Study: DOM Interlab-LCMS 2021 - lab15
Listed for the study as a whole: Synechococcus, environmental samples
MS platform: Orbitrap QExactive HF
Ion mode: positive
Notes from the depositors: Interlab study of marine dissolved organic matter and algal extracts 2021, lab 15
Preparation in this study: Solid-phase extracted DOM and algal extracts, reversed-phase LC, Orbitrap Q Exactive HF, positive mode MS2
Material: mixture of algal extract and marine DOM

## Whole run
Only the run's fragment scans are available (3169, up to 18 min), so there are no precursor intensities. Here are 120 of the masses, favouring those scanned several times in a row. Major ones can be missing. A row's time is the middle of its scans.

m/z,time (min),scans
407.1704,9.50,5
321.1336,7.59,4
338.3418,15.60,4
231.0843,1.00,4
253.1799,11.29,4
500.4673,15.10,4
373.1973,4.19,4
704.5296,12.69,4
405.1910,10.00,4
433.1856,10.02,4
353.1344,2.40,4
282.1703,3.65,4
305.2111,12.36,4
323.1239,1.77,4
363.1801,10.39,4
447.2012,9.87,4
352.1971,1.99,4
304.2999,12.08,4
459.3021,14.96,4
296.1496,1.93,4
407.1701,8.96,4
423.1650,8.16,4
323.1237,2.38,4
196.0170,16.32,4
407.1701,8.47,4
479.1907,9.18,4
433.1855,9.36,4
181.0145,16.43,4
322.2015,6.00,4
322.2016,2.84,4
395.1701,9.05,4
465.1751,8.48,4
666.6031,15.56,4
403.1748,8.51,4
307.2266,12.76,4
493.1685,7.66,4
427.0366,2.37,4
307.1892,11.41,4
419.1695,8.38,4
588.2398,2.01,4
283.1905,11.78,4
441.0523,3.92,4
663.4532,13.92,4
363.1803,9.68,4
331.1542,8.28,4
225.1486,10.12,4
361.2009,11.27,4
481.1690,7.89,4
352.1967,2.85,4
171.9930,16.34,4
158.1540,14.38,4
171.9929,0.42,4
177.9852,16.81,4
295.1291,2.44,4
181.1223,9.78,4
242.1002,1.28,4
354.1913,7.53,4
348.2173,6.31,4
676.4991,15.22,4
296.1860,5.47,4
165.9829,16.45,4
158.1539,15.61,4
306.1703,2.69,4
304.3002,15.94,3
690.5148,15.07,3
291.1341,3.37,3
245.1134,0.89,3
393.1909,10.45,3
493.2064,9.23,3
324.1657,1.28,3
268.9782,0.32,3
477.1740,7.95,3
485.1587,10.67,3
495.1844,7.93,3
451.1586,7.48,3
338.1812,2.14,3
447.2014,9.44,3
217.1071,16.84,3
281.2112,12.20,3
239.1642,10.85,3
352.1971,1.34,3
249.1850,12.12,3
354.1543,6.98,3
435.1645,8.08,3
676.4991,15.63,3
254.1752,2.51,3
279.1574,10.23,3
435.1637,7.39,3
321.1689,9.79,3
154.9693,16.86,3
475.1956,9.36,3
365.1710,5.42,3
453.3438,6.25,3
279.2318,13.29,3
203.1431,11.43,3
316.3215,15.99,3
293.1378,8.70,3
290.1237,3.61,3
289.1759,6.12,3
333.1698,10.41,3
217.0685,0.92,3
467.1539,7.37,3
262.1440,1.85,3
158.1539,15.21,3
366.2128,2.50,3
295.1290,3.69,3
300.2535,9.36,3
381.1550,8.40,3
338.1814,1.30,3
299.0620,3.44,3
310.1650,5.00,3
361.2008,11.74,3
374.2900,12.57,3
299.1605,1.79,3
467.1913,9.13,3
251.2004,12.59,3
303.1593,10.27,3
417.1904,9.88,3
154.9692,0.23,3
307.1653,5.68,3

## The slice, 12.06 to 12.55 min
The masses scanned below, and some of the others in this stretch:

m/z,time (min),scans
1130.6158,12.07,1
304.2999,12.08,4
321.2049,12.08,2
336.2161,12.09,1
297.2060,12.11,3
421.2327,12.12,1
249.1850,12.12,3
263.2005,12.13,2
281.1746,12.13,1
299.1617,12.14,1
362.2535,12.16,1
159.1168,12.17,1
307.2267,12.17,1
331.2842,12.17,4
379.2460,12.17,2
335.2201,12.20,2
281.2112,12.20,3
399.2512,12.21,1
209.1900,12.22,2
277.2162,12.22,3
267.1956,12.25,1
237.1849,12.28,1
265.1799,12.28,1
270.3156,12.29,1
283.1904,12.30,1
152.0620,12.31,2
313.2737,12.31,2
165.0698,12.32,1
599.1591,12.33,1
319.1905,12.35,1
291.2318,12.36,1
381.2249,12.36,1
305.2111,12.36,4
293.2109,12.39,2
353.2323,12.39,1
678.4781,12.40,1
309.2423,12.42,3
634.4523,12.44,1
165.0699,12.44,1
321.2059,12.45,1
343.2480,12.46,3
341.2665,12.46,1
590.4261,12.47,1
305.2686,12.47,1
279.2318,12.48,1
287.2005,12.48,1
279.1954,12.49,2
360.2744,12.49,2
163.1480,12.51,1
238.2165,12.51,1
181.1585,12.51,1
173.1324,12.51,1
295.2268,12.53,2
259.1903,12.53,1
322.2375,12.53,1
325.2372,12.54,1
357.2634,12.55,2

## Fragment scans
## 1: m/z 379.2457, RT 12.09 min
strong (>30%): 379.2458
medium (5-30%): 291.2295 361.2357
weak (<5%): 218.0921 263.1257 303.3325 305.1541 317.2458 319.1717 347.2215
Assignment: Ion formula probably C20H36NaO5+.
Annotated peaks:
263.1257 C13H20NaO4+
291.2295 C17H32NaO2+
317.2458 C19H34NaO2+
361.2357 C20H34NaO4+
379.2458 C20H36NaO5+ precursor

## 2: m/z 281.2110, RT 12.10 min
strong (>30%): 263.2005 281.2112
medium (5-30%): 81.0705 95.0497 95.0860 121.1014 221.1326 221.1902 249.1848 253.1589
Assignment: Ion formula C17H29O3+; adduct and structure open.
Annotated peaks:
81.0705 C6H9+
95.0497 C6H7O+
95.0860 C7H11+
121.1014 C9H13+
221.1902 C15H25O+
249.1848 C16H25O2+
263.2005 C17H27O2+
281.2112 C17H29O3+ precursor

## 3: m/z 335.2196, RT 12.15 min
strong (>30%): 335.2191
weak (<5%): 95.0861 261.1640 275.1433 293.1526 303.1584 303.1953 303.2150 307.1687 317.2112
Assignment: Ion formula probably C18H32NaO4+. This ion alone may not settle the call.

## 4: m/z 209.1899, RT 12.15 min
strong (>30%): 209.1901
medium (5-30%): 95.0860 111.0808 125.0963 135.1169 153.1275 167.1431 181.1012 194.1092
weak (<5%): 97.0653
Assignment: Ion formula C14H25O+; adduct and structure open.
Annotated peaks:
95.0860 C7H11+
97.0653 C6H9O+
111.0808 C7H11O+
125.0963 C8H13O+
135.1169 C10H15+
153.1275 C10H17O+
167.1431 C11H19O+
209.1901 C14H25O+ precursor

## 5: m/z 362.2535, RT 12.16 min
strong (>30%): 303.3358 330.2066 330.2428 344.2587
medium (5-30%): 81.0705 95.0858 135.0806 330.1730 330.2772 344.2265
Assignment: Ion formula probably C18H36NO6+. This spectrum alone may not be enough to confirm it.

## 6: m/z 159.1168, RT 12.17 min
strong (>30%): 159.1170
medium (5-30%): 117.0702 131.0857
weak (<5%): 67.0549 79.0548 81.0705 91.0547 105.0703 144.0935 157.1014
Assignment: Ion formula C12H15+; adduct and structure open.
Annotated peaks:
67.0549 C5H7+
81.0705 C6H9+
91.0547 C7H7+
105.0703 C8H9+
117.0702 C9H9+
131.0857 C10H11+
144.0935 C11H12+•
159.1170 C12H15+ precursor

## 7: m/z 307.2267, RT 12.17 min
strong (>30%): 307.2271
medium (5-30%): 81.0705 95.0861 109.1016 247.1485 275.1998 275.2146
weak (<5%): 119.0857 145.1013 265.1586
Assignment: Ion formula C19H31O3+; adduct and structure open.
Annotated peaks:
81.0705 C6H9+
95.0861 C7H11+
109.1016 C8H13+
119.0857 C9H11+
145.1013 C11H13+
307.2271 C19H31O3+ precursor

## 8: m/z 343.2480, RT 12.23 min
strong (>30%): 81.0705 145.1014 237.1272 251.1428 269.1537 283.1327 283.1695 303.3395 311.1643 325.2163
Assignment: Ion formula probably C19H35O5+. This ion alone may not settle the call.

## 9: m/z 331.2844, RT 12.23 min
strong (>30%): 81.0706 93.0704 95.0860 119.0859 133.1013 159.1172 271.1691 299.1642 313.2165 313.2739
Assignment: Ion formula C19H39O4+; adduct and structure open.

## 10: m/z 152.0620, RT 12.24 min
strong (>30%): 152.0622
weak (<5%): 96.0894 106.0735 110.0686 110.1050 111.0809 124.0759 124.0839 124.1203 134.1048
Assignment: Not annotated.

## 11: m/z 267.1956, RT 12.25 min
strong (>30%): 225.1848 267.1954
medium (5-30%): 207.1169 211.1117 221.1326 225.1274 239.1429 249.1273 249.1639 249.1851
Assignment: Likely formula C16H26O3 ([M+H]+, ion C16H27O3+).

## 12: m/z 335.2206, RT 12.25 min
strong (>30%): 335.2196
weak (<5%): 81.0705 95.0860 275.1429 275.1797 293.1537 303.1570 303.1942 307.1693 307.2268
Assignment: Ion formula probably C18H32NaO4+.

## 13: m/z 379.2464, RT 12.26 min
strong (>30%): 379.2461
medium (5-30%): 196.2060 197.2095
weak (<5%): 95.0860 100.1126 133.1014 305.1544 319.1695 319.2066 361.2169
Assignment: Ion formula probably C20H36NaO5+. A better scan would help confirm this.

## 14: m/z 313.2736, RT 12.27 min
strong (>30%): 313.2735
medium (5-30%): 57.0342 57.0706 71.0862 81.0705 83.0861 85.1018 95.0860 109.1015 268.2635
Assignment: Probably MG 16:0, C19H38O4, as [M+H-H2O]+.
Annotated peaks:
57.0342 C3H5O+
57.0706 C4H9+
71.0862 C5H11+
81.0705 C6H9+
83.0861 C6H11+
85.1018 C6H13+
95.0860 C7H11+
109.1015 C8H13+
313.2735 C19H37O3+ precursor

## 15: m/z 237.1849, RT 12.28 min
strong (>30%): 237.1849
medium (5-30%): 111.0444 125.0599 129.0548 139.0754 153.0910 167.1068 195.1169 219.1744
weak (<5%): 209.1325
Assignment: Ion formula C15H25O2+; adduct and structure open.
Annotated peaks:
111.0444 C6H7O2+
125.0599 C7H9O2+
139.0754 C8H11O2+
153.0910 C9H13O2+
167.1068 C10H15O2+
219.1744 C15H23O+
237.1849 C15H25O2+ precursor

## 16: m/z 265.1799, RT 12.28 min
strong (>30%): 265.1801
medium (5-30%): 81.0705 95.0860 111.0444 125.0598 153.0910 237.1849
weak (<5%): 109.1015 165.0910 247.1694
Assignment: Ion formula probably C16H25O3+.
Annotated peaks:
81.0705 C6H9+
95.0860 C7H11+
109.1015 C8H13+
111.0444 C6H7O2+
125.0598 C7H9O2+
153.0910 C9H13O2+
165.0910 C10H13O2+
237.1849 C15H25O2+
247.1694 C16H23O2+
265.1801 C16H25O3+ precursor

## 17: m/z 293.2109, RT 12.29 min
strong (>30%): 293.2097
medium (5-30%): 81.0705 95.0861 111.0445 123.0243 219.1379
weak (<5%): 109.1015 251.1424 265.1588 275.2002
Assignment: Losses from the precursor: H2O to 275.2002. By mass alone: 111.0445 C6H7O2+, 109.1015 C8H13+, 95.0861 C7H11+, 81.0705 C6H9+.

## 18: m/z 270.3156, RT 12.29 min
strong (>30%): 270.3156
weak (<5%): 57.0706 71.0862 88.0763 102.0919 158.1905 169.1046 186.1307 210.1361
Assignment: Ion formula C18H40N+; adduct and structure open.

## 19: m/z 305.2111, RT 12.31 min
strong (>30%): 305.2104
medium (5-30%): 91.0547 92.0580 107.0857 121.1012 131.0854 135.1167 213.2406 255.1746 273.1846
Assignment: Ion formula C19H29O3+; adduct and structure open.
Annotated peaks:
91.0547 C7H7+
107.0857 C8H11+
121.1012 C9H13+
131.0854 C10H11+
135.1167 C10H15+
255.1746 C18H23O+
305.2104 C19H29O3+ precursor

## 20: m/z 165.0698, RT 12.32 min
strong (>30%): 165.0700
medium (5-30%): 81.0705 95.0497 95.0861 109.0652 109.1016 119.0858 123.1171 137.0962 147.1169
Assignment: No annotation.

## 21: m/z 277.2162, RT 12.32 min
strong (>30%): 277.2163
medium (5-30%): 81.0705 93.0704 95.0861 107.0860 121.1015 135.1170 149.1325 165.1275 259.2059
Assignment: Ion formula C18H29O2+; adduct and structure open.
Annotated peaks:
81.0705 C6H9+
93.0704 C7H9+
95.0861 C7H11+
107.0860 C8H11+
121.1015 C9H13+
135.1170 C10H15+
149.1325 C11H17+
165.1275 C11H17O+
259.2059 C18H27O+
277.2163 C18H29O2+ precursor

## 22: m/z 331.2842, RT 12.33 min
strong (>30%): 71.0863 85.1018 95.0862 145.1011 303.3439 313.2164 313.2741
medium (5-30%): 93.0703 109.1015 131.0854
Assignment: Ion formula probably C19H39O4+.
Annotated peaks:
71.0863 C5H11+
85.1018 C6H13+
93.0703 C7H9+
95.0862 C7H11+
109.1015 C8H13+
131.0854 C10H11+
145.1011 C11H13+
313.2741 C19H37O3+

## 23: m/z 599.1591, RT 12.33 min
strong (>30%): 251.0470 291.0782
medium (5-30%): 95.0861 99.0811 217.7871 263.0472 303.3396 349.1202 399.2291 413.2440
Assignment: Likely formula C30H32O9P2 ([M+H]+, ion C30H33O9P2+). A better scan would help confirm this.
Annotated peaks:
95.0861 C7H11+
99.0811 C6H11O+
251.0470 C12H12O4P+
263.0472 C13H12O4P+
291.0782 C15H16O4P+
349.1202 C18H22O5P+
Ranked candidates for C30H32O9P2 [M+H]+:
0.10 CC(COP(=O)(Oc1ccccc1)Oc1ccccc1)OC(C)COP(=O)(Oc1ccccc1)Oc1ccccc1
0.06 O=P(OCCCOCCCOP(=O)(Oc1ccccc1)Oc1ccccc1)(Oc1ccccc1)Oc1ccccc1 (in silico)
0.04 CC(COCC(C)OP(=O)(Oc1ccccc1)Oc1ccccc1)OP(=O)(Oc1ccccc1)Oc1ccccc1 (in silico)
0.80 other

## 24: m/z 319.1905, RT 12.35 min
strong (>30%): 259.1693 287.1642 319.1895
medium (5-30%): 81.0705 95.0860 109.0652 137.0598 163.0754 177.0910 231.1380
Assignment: Ion formula C19H27O4+; adduct and structure open.
Annotated peaks:
81.0705 C6H9+
95.0860 C7H11+
109.0652 C7H9O+
137.0598 C8H9O2+
163.0754 C10H11O2+
177.0910 C11H13O2+
231.1380 C15H19O2+
259.1693 C17H23O2+
287.1642 C18H23O3+
319.1895 C19H27O4+ precursor

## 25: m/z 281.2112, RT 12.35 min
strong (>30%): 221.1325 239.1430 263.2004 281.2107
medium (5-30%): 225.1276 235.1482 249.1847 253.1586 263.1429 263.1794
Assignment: Ion formula C17H29O3+; adduct and structure open.

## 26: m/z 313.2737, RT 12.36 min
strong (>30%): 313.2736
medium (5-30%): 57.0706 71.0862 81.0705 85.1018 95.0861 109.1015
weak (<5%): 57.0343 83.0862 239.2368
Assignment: Probably MG 16:0, C19H38O4, as [M+H-H2O]+.
Annotated peaks:
57.0343 C3H5O+
57.0706 C4H9+
71.0862 C5H11+
81.0705 C6H9+
83.0862 C6H11+
85.1018 C6H13+
95.0861 C7H11+
109.1015 C8H13+
239.2368 C16H31O+
313.2736 C19H37O3+ precursor

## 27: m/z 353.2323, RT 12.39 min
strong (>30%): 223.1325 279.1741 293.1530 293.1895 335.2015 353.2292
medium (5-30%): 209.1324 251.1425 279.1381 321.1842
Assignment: Ion formula probably C20H33O5+.

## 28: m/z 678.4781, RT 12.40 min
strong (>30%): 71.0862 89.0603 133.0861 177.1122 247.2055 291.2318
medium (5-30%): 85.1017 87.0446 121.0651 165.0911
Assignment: Ion formula C35H68NO11+; adduct and structure open.
Annotated peaks:
71.0862 C5H11+
85.1017 C6H13+
87.0446 C4H7O2+
89.0603 C4H9O2+
121.0651 C8H9O+
133.0861 C6H13O3+
165.0911 C10H13O2+
177.1122 C8H17O4+
247.2055 C17H27O+
291.2318 C19H31O2+

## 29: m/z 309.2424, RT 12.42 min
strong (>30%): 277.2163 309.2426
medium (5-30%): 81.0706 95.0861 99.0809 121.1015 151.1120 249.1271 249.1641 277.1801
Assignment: Likely formula C19H32O3 ([M+H]+, ion C19H33O3+).
Annotated peaks:
81.0706 C6H9+
95.0861 C7H11+
99.0809 C6H11O+
121.1015 C9H13+
151.1120 C10H15O+
277.2163 C18H29O2+
309.2426 C19H33O3+ precursor

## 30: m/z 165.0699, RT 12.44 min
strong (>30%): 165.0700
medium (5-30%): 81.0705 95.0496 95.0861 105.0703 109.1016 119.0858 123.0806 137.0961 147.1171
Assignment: Not annotated.

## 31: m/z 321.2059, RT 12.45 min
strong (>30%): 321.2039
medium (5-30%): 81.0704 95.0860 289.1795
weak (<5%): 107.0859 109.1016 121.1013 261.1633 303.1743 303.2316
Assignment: Losses from the precursor: CH4O to 289.1795. By mass alone: 121.1013 C9H13+, 109.1016 C8H13+, 107.0859 C8H11+, 95.0860 C7H11+, 81.0704 C6H9+.

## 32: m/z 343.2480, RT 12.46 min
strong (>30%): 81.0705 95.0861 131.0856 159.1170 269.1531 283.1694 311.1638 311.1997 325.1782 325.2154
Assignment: Ion formula probably C19H35O5+. A better scan would help confirm this.
Annotated peaks:
81.0705 C6H9+
95.0861 C7H11+
131.0856 C10H11+
159.1170 C12H15+

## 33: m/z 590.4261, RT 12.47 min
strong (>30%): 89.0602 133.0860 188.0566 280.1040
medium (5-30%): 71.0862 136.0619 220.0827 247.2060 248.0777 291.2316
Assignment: Ion formula probably C31H60NO9+.
Annotated peaks:
71.0862 C5H11+
188.0566 C7H10NO5+
220.0827 C8H14NO6+
247.2060 C17H27O+
248.0777 C9H14NO7+
280.1040 C10H18NO8+

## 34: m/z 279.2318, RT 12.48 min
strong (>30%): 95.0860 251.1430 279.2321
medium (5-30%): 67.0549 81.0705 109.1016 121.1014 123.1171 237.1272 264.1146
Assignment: Ion formula C18H31O2+; adduct and structure open.
Annotated peaks:
67.0549 C5H7+
81.0705 C6H9+
95.0860 C7H11+
109.1016 C8H13+
121.1014 C9H13+
123.1171 C9H15+
279.2321 C18H31O2+ precursor

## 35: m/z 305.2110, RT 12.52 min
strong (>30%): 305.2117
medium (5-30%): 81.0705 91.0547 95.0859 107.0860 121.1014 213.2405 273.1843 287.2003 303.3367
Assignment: Ion formula C19H29O3+; adduct and structure open.
Annotated peaks:
81.0705 C6H9+
91.0547 C7H7+
95.0859 C7H11+
107.0860 C8H11+
121.1014 C9H13+
287.2003 C19H27O2+
305.2117 C19H29O3+ precursor

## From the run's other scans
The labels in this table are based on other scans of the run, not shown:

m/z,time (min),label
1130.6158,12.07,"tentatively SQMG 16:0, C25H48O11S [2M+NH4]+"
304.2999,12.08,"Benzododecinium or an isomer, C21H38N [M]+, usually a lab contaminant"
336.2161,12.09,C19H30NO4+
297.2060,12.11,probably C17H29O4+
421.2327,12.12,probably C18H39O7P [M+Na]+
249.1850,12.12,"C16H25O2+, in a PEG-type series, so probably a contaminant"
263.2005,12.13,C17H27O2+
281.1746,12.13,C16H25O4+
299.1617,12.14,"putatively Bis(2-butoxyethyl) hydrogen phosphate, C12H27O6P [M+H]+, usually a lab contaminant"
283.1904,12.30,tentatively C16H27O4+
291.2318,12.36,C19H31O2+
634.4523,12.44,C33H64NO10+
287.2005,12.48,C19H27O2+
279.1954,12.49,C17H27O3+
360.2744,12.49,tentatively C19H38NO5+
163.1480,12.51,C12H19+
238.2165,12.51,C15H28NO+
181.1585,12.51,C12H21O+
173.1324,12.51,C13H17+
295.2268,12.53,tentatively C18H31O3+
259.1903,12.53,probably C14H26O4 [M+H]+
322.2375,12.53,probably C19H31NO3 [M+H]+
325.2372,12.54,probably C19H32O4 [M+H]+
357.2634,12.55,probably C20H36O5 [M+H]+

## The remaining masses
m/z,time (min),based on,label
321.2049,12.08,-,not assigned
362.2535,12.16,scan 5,tentatively C18H36NO6+
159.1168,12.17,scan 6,C12H15+
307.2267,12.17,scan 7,C19H31O3+
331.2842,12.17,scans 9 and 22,probably C19H39O4+
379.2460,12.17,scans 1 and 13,tentatively C20H36NaO5+
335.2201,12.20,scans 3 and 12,tentatively C18H32NaO4+
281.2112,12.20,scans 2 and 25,C17H29O3+
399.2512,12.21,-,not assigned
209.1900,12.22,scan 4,C14H25O+
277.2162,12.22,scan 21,C18H29O2+
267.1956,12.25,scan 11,probably C16H26O3 [M+H]+
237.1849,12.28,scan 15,C15H25O2+
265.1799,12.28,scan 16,"tentatively C16H25O3+, in a PEG-type series, so probably a contaminant"
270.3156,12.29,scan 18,probably C18H40N+
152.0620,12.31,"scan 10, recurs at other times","not assigned (perhaps background, or a peak's tail)"
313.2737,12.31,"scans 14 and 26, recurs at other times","likely MG 16:0, C19H38O4 [M+H-H2O]+ (perhaps background, or a peak's tail)"
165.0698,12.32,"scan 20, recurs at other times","not assigned (perhaps background, or a peak's tail)"
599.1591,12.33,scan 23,probably C30H32O9P2 [M+H]+
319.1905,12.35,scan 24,C19H27O4+
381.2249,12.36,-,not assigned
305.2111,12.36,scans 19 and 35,C19H29O3+
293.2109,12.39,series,"probably an ethoxylated polymer, in a series 44.026 Da apart in neutral mass"
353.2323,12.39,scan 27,"tentatively C20H33O5+, in a PEG-type series, so probably a contaminant"
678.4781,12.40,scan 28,C35H68NO11+
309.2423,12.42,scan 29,probably C19H32O3 [M+H]+
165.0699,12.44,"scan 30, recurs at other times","not assigned (perhaps background, or a peak's tail)"
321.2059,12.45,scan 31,not assigned
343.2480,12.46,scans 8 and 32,tentatively C19H35O5+
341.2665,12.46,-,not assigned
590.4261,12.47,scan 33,tentatively C31H60NO9+
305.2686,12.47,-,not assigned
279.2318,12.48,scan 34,C18H31O2+